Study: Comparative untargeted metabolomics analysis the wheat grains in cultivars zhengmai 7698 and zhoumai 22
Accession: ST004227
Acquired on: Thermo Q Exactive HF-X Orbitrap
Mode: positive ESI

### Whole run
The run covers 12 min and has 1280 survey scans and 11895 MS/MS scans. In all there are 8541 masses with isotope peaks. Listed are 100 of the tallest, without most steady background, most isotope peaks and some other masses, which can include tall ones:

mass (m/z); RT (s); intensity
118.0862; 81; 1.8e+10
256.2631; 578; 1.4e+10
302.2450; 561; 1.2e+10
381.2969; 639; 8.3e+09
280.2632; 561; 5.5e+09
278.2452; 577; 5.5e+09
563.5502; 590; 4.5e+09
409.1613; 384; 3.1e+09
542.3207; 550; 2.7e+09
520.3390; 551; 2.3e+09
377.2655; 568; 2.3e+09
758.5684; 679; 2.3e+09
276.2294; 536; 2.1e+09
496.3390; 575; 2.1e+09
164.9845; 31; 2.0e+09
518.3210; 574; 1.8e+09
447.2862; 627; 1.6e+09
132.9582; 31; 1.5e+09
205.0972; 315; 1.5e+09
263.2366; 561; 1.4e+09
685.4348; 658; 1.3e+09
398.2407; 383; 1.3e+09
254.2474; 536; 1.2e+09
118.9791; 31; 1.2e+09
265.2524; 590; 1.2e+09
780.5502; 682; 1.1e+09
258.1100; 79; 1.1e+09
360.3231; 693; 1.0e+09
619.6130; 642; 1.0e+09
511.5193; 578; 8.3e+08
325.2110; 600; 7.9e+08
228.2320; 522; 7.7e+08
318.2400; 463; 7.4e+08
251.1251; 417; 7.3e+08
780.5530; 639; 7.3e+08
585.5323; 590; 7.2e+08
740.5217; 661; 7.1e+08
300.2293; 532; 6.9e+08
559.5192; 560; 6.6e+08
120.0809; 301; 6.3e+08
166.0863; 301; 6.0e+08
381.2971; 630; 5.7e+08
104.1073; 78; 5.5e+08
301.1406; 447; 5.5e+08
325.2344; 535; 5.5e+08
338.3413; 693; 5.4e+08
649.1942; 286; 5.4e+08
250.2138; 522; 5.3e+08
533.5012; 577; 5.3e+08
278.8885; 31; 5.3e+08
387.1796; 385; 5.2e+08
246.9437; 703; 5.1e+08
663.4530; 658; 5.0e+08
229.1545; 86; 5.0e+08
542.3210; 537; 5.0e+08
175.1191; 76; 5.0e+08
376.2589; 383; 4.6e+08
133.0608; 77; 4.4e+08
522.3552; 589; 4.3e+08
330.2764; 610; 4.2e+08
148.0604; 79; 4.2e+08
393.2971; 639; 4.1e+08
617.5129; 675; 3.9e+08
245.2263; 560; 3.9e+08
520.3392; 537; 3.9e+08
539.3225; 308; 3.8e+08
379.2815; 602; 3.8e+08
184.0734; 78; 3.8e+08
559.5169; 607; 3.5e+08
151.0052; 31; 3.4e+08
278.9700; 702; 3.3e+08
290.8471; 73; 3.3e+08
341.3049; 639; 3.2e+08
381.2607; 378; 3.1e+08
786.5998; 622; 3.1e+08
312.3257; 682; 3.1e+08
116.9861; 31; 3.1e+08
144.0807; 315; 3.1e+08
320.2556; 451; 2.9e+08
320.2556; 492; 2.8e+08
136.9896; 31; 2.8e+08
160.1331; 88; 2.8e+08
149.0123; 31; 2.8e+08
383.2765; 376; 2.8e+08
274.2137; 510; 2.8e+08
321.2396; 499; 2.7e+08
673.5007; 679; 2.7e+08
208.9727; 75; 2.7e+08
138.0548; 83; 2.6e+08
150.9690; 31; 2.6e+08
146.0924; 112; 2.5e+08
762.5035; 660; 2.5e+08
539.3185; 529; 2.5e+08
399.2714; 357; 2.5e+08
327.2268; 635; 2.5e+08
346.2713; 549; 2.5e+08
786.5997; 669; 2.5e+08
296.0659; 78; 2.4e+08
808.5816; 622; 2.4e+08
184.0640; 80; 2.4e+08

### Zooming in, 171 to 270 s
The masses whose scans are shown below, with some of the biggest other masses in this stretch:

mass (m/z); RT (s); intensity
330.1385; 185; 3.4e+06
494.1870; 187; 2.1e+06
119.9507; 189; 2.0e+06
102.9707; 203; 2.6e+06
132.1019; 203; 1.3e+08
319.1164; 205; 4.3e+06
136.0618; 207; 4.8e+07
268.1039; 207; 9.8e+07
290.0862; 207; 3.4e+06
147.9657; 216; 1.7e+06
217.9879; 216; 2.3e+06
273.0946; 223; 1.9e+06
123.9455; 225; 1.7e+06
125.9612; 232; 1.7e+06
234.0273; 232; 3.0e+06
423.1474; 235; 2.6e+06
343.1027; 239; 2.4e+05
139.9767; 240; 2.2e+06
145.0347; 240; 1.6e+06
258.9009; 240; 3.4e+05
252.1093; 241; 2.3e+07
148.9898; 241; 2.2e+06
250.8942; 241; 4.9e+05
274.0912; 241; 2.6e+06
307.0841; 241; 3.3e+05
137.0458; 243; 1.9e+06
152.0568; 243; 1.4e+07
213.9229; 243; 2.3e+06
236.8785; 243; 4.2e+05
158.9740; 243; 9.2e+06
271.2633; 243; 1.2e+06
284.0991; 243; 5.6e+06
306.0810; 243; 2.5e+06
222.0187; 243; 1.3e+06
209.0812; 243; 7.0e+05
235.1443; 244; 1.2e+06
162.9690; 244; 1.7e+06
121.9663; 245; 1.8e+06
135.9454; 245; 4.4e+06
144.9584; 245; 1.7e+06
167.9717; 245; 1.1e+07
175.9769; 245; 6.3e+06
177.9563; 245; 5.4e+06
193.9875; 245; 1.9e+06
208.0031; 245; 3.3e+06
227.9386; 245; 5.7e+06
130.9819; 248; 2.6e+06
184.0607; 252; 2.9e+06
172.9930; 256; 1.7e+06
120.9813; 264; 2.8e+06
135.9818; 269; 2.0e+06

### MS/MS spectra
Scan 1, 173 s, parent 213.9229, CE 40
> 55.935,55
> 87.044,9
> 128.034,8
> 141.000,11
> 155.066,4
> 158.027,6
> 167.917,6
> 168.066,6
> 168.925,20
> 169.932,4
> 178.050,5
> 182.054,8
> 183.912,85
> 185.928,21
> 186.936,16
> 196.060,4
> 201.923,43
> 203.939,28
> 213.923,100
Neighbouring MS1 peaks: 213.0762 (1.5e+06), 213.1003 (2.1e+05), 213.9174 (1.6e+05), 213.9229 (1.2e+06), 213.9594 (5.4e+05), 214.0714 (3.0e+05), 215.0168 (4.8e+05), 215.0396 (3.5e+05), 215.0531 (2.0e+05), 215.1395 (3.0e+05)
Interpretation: Likely inorganic or metal-containing ion. The spectrum may be mixed.

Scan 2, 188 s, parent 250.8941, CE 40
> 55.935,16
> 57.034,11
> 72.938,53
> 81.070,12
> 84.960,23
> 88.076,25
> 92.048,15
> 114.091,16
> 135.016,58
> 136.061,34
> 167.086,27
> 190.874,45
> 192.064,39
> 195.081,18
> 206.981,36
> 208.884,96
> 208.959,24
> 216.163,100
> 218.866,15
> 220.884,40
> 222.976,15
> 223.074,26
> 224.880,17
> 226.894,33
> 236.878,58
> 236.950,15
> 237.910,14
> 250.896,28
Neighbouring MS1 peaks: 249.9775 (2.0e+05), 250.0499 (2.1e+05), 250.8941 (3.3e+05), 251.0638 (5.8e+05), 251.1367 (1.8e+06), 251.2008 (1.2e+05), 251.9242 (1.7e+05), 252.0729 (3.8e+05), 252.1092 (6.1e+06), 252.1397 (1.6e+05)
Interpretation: Likely inorganic or metal-containing ion. The spectrum may be mixed.

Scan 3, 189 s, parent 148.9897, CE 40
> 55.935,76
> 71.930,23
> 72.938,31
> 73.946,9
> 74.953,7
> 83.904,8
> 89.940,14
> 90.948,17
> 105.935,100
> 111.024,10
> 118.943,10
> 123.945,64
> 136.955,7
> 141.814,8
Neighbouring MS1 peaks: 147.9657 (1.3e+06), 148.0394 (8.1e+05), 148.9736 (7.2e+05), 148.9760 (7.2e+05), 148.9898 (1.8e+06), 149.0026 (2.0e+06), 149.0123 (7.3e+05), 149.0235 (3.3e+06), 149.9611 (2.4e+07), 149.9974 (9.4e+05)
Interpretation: Likely inorganic or metal-containing ion. The spectrum may be mixed.

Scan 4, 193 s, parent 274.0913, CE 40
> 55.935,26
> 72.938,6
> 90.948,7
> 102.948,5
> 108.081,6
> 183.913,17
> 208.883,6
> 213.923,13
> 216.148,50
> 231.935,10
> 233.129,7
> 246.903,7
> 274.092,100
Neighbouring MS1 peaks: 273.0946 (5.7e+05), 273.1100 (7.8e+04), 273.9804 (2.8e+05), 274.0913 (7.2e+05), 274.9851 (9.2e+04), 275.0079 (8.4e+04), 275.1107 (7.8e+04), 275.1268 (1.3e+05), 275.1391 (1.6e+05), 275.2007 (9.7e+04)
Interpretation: Likely inorganic or metal-containing ion. This scan alone may not settle the call.

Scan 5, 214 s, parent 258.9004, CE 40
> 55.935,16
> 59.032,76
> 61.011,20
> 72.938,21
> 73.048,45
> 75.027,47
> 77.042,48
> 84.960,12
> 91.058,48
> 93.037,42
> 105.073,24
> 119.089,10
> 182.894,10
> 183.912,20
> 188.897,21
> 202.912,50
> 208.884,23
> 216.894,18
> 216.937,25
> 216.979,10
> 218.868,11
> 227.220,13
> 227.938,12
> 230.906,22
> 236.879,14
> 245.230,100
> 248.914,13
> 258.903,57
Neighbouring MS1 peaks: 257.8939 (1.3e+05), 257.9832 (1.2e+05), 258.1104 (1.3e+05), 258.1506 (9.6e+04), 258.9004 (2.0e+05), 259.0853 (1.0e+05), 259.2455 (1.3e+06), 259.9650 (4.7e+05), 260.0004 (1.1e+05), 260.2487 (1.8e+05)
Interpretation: No confident formula. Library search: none. The spectrum may be mixed.

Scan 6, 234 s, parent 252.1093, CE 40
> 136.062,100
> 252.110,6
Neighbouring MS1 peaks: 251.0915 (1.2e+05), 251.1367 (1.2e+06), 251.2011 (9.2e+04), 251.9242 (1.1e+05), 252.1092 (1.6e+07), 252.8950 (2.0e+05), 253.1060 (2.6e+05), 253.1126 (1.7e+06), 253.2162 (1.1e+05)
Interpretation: Tentatively Deoxyadenosine, Nc1ncnc2c1ncn2C1CC(O)C(CO)O1 (C10H13N5O3, [M+H]+).
Peak assignments:
- m/z 136.062 C5H6N5+
- m/z 252.110 precursor
Structure candidates for C10H13N5O3 [M+H]+, most likely first:
- Deoxyadenosine, Nc1ncnc2c1ncn2C1CC(O)C(CO)O1 (56%)
- 5'-deoxyadenosine, CC1OC(n2cnc3c(N)ncnc32)C(O)C1O (5%)
- not listed (39%)

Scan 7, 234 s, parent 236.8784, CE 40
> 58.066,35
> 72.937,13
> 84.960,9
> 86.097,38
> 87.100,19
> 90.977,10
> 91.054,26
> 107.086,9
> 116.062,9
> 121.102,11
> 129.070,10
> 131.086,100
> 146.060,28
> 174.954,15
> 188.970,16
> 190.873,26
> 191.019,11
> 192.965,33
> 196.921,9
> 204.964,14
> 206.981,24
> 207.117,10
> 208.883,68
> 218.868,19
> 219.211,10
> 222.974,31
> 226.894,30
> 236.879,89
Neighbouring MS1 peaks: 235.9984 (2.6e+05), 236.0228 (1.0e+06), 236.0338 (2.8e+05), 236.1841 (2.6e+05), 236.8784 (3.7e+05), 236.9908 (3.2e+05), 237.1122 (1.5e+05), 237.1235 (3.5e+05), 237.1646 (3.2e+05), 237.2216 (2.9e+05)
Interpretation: Losses from the precursor: CO to 208.883. No confident formula. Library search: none. The spectrum may be mixed.

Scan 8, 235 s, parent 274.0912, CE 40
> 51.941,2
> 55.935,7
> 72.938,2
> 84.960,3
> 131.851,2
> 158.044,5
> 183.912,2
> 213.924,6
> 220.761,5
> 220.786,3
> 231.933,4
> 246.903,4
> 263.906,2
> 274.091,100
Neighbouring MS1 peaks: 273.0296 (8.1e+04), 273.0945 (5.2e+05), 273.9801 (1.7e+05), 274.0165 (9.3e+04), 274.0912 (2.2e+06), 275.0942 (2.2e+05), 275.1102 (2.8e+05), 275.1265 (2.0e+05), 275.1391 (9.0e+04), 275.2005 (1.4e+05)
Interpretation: Comes out with scan 6, and together they fit one molecule, C10H13N5O3, as [M+H]+ there and [M+Na]+ here. The ion is then C10H13N5NaO3+.

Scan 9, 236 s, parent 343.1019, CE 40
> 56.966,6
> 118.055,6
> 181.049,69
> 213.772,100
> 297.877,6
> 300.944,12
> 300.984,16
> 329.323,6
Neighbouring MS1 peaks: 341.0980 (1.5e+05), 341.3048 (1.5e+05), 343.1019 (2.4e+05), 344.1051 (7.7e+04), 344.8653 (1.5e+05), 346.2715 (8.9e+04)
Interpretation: Ion formula C15H19O9+; adduct and structure open. This scan alone may not settle the call. Some main peaks are unassigned, so the spectrum may be mixed.

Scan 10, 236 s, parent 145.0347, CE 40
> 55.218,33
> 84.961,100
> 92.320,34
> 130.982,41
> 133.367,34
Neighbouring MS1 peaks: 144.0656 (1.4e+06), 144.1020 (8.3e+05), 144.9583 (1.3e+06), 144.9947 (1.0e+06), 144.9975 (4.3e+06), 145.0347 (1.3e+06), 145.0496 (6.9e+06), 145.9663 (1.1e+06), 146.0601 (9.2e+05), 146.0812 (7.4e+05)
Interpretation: Likely inorganic or metal-containing ion. This scan alone may not settle the call. The spectrum may be mixed.

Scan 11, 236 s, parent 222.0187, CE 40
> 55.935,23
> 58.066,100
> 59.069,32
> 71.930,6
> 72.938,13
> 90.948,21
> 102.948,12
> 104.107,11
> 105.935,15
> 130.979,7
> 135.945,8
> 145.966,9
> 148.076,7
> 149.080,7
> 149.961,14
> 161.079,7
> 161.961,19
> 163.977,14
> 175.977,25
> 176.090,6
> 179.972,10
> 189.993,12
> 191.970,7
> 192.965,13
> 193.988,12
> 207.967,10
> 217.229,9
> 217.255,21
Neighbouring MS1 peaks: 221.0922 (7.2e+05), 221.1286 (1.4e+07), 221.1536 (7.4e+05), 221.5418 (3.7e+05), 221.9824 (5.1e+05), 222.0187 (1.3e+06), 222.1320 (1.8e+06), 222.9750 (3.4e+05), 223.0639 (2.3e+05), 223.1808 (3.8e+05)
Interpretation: Likely inorganic or metal-containing ion. The spectrum may be mixed.

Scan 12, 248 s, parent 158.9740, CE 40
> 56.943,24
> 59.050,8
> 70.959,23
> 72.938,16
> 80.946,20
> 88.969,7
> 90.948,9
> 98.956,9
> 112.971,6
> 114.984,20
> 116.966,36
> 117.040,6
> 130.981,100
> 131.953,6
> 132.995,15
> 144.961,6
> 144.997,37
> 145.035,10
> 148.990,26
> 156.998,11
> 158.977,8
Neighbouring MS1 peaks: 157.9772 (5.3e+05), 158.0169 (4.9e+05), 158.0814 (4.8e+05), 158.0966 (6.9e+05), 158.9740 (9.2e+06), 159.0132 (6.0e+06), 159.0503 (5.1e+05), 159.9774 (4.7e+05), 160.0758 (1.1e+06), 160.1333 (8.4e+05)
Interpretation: Likely inorganic or metal-containing ion.

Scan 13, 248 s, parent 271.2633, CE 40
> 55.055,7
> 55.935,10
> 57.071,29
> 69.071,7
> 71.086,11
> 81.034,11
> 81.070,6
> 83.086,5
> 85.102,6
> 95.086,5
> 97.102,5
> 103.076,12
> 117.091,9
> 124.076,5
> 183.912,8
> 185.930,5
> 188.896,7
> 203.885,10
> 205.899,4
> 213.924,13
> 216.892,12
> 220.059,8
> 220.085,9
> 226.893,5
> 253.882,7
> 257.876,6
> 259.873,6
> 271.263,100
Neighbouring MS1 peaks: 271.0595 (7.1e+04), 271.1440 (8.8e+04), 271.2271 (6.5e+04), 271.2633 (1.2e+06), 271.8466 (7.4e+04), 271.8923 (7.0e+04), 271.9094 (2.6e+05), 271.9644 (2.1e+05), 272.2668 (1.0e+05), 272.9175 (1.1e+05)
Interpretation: C17H35O2+; most likely C17H34O2 as [M+H]+. No structure assigned.

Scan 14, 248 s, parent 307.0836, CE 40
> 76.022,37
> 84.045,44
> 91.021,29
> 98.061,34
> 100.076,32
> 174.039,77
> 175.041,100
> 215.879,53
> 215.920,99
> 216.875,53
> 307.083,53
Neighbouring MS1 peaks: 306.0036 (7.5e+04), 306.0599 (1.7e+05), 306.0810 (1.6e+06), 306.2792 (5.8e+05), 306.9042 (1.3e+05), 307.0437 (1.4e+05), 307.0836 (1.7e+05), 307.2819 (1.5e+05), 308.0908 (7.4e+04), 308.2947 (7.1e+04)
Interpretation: Ion formula C10H13N5NaO5+; adduct and structure open. What was isolated is the M+1 isotope of that ion. The spectrum may be mixed.

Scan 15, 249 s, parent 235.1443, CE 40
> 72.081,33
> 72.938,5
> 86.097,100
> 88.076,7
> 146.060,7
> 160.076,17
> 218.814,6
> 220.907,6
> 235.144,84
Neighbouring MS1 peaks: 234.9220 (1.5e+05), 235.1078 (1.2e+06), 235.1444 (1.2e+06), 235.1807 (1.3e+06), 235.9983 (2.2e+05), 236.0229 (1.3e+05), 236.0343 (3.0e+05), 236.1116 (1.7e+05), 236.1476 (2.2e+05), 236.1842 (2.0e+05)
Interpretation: Tentatively CC(O)CNCCc1c[nH]c2ccc(O)cc12 or a related isomer (C13H18N2O2, [M+H]+). The call may need more than this one scan. The spectrum may be mixed.
Peak assignments:
- m/z 72.081 C4H10N+
- m/z 86.097 C5H12N+
- m/z 88.076 C4H10NO+
- m/z 146.060 C9H8NO+ loss of C4H11NO
- m/z 160.076 C10H10NO+ loss of C3H9NO
- m/z 235.144 precursor
Structure candidates for C13H18N2O2 [M+H]+, most likely first:
- CC(O)CNCCc1c[nH]c2ccc(O)cc12 (38%)
- CC(CO)NCCc1c[nH]c2ccc(O)cc12 (3%)
- not listed (59%)

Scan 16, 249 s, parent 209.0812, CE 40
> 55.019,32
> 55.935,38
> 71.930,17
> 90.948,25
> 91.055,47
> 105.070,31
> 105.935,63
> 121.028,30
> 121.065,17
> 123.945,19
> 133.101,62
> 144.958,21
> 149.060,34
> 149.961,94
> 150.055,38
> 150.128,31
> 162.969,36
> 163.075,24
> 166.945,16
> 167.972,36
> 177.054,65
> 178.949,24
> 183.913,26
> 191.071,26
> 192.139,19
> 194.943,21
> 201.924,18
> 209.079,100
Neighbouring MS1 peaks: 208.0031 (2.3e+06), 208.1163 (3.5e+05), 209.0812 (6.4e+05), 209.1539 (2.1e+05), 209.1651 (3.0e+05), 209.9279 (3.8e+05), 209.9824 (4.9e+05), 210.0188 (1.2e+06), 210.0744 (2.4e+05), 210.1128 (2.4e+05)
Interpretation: Losses from the precursor: C2H4O2 to 149.060. Low-mass fragments fit 133.101 C10H13+, 105.070 C8H9+, 91.055 C7H7+, 55.019 C3H3O+. Often a marker: 91.055 (benzyl or tropylium); isomers are possible. No confident formula. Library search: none. The spectrum may be mixed.

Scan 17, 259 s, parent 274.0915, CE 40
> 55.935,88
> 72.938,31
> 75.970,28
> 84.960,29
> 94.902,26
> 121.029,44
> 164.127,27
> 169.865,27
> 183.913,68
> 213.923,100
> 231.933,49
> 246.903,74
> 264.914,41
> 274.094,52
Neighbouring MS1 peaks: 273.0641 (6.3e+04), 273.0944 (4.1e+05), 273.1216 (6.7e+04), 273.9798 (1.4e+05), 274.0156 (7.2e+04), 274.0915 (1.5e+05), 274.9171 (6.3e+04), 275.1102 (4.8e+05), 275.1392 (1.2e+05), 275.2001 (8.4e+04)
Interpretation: This mass peaks at the same time as that of scan 6, and together they fit one molecule, C10H13N5O3, as [M+H]+ there and [M+Na]+ here. Without that clue: Likely inorganic or metal-containing ion. The spectrum may be mixed.

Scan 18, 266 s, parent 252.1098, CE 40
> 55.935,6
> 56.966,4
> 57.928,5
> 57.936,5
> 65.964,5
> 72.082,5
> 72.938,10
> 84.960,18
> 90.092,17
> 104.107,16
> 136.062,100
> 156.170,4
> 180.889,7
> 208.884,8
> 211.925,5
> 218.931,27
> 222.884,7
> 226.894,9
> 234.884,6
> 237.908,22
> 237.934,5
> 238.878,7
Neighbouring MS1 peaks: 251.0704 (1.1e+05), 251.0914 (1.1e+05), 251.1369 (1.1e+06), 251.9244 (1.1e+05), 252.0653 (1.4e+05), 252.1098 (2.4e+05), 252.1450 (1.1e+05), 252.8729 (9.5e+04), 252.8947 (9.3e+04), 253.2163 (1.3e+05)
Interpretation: Ion formula C10H14N5O3+; adduct and structure open. This scan alone may not settle the call. The spectrum may be mixed.

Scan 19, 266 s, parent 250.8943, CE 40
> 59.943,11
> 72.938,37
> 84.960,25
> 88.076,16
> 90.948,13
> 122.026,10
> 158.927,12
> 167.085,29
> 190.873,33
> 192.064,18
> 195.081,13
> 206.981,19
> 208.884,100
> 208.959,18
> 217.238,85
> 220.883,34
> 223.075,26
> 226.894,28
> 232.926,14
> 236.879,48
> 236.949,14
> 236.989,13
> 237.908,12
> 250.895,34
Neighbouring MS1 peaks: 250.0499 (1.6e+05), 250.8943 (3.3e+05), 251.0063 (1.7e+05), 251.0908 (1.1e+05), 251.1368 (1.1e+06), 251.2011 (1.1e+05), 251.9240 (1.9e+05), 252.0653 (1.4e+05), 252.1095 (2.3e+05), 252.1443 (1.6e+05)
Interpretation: Likely inorganic or metal-containing ion. The spectrum may be mixed.

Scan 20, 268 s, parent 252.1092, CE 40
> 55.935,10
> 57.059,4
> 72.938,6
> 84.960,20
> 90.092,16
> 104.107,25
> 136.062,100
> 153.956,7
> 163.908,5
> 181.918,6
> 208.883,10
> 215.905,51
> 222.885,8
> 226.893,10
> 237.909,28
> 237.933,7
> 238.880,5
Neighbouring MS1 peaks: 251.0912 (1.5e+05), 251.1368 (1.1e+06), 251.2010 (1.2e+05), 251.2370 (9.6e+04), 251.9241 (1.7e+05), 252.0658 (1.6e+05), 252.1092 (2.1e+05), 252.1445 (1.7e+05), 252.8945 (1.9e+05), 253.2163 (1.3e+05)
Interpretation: Ion formula C10H14N5O3+; adduct and structure open. This scan alone may not settle the call. The spectrum may be mixed.

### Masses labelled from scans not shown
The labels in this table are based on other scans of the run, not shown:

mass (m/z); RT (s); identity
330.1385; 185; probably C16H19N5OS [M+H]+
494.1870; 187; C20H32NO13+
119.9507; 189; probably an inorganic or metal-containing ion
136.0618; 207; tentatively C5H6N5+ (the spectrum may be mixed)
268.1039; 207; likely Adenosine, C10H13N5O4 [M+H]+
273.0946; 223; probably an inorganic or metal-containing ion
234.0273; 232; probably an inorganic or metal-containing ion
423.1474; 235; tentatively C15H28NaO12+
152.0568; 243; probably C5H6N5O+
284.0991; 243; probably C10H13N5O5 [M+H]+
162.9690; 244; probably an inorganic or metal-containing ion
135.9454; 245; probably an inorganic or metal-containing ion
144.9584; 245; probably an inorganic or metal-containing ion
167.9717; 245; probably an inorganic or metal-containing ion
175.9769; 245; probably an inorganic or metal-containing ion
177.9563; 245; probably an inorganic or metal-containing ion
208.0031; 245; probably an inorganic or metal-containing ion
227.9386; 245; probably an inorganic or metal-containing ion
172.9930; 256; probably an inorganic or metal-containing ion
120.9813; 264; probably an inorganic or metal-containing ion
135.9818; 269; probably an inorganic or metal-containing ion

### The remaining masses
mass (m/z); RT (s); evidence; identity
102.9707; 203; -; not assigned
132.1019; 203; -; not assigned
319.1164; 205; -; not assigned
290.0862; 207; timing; probably [M+Na]+ of the molecule that gives 268.1039 (likely Adenosine)
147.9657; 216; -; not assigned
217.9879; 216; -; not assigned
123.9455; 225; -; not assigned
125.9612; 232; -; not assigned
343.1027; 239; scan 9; probably C15H19O9+ (the spectrum may be mixed)
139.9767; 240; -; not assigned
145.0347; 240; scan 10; probably an inorganic or metal-containing ion
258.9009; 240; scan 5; not assigned
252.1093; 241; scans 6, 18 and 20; tentatively Deoxyadenosine, C10H13N5O3 [M+H]+
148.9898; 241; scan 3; probably an inorganic or metal-containing ion
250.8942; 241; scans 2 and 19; probably an inorganic or metal-containing ion
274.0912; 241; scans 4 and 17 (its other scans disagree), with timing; probably [M+Na]+ of the molecule that gives 252.1093 (tentatively Deoxyadenosine)
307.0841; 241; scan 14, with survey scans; probably an isotope peak of 306.0810
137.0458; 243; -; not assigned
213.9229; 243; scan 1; probably an inorganic or metal-containing ion
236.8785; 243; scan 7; not assigned
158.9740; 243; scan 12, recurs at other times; probably an inorganic or metal-containing ion (perhaps background, or a peak's tail)
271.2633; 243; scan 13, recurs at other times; probably C17H34O2 [M+H]+ (perhaps background, or a peak's tail)
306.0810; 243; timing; probably [M+Na]+ of the molecule that gives 284.0991 (C10H13N5O5)
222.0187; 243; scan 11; probably an inorganic or metal-containing ion
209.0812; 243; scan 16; not assigned
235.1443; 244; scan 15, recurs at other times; tentatively CC(O)CNCCc1c[nH]c2ccc(O)cc12 or an isomer, C13H18N2O2 [M+H]+ (the spectrum may be mixed) (perhaps background, or a peak's tail)
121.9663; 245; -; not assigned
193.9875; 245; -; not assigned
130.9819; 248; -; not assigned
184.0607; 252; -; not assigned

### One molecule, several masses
- At 207 s, 2 masses probably come from one molecule, likely Adenosine (C10H13N5O4): 268.1039 [M+H]+ and 290.0862 [M+Na]+.
- At 241 s, 2 masses probably come from one molecule, tentatively Deoxyadenosine (C10H13N5O3): 252.1093 [M+H]+ and 274.0912 [M+Na]+.
- At 243 s, 2 masses probably come from one molecule, C10H13N5O5: 284.0991 [M+H]+ and 306.0810 [M+Na]+.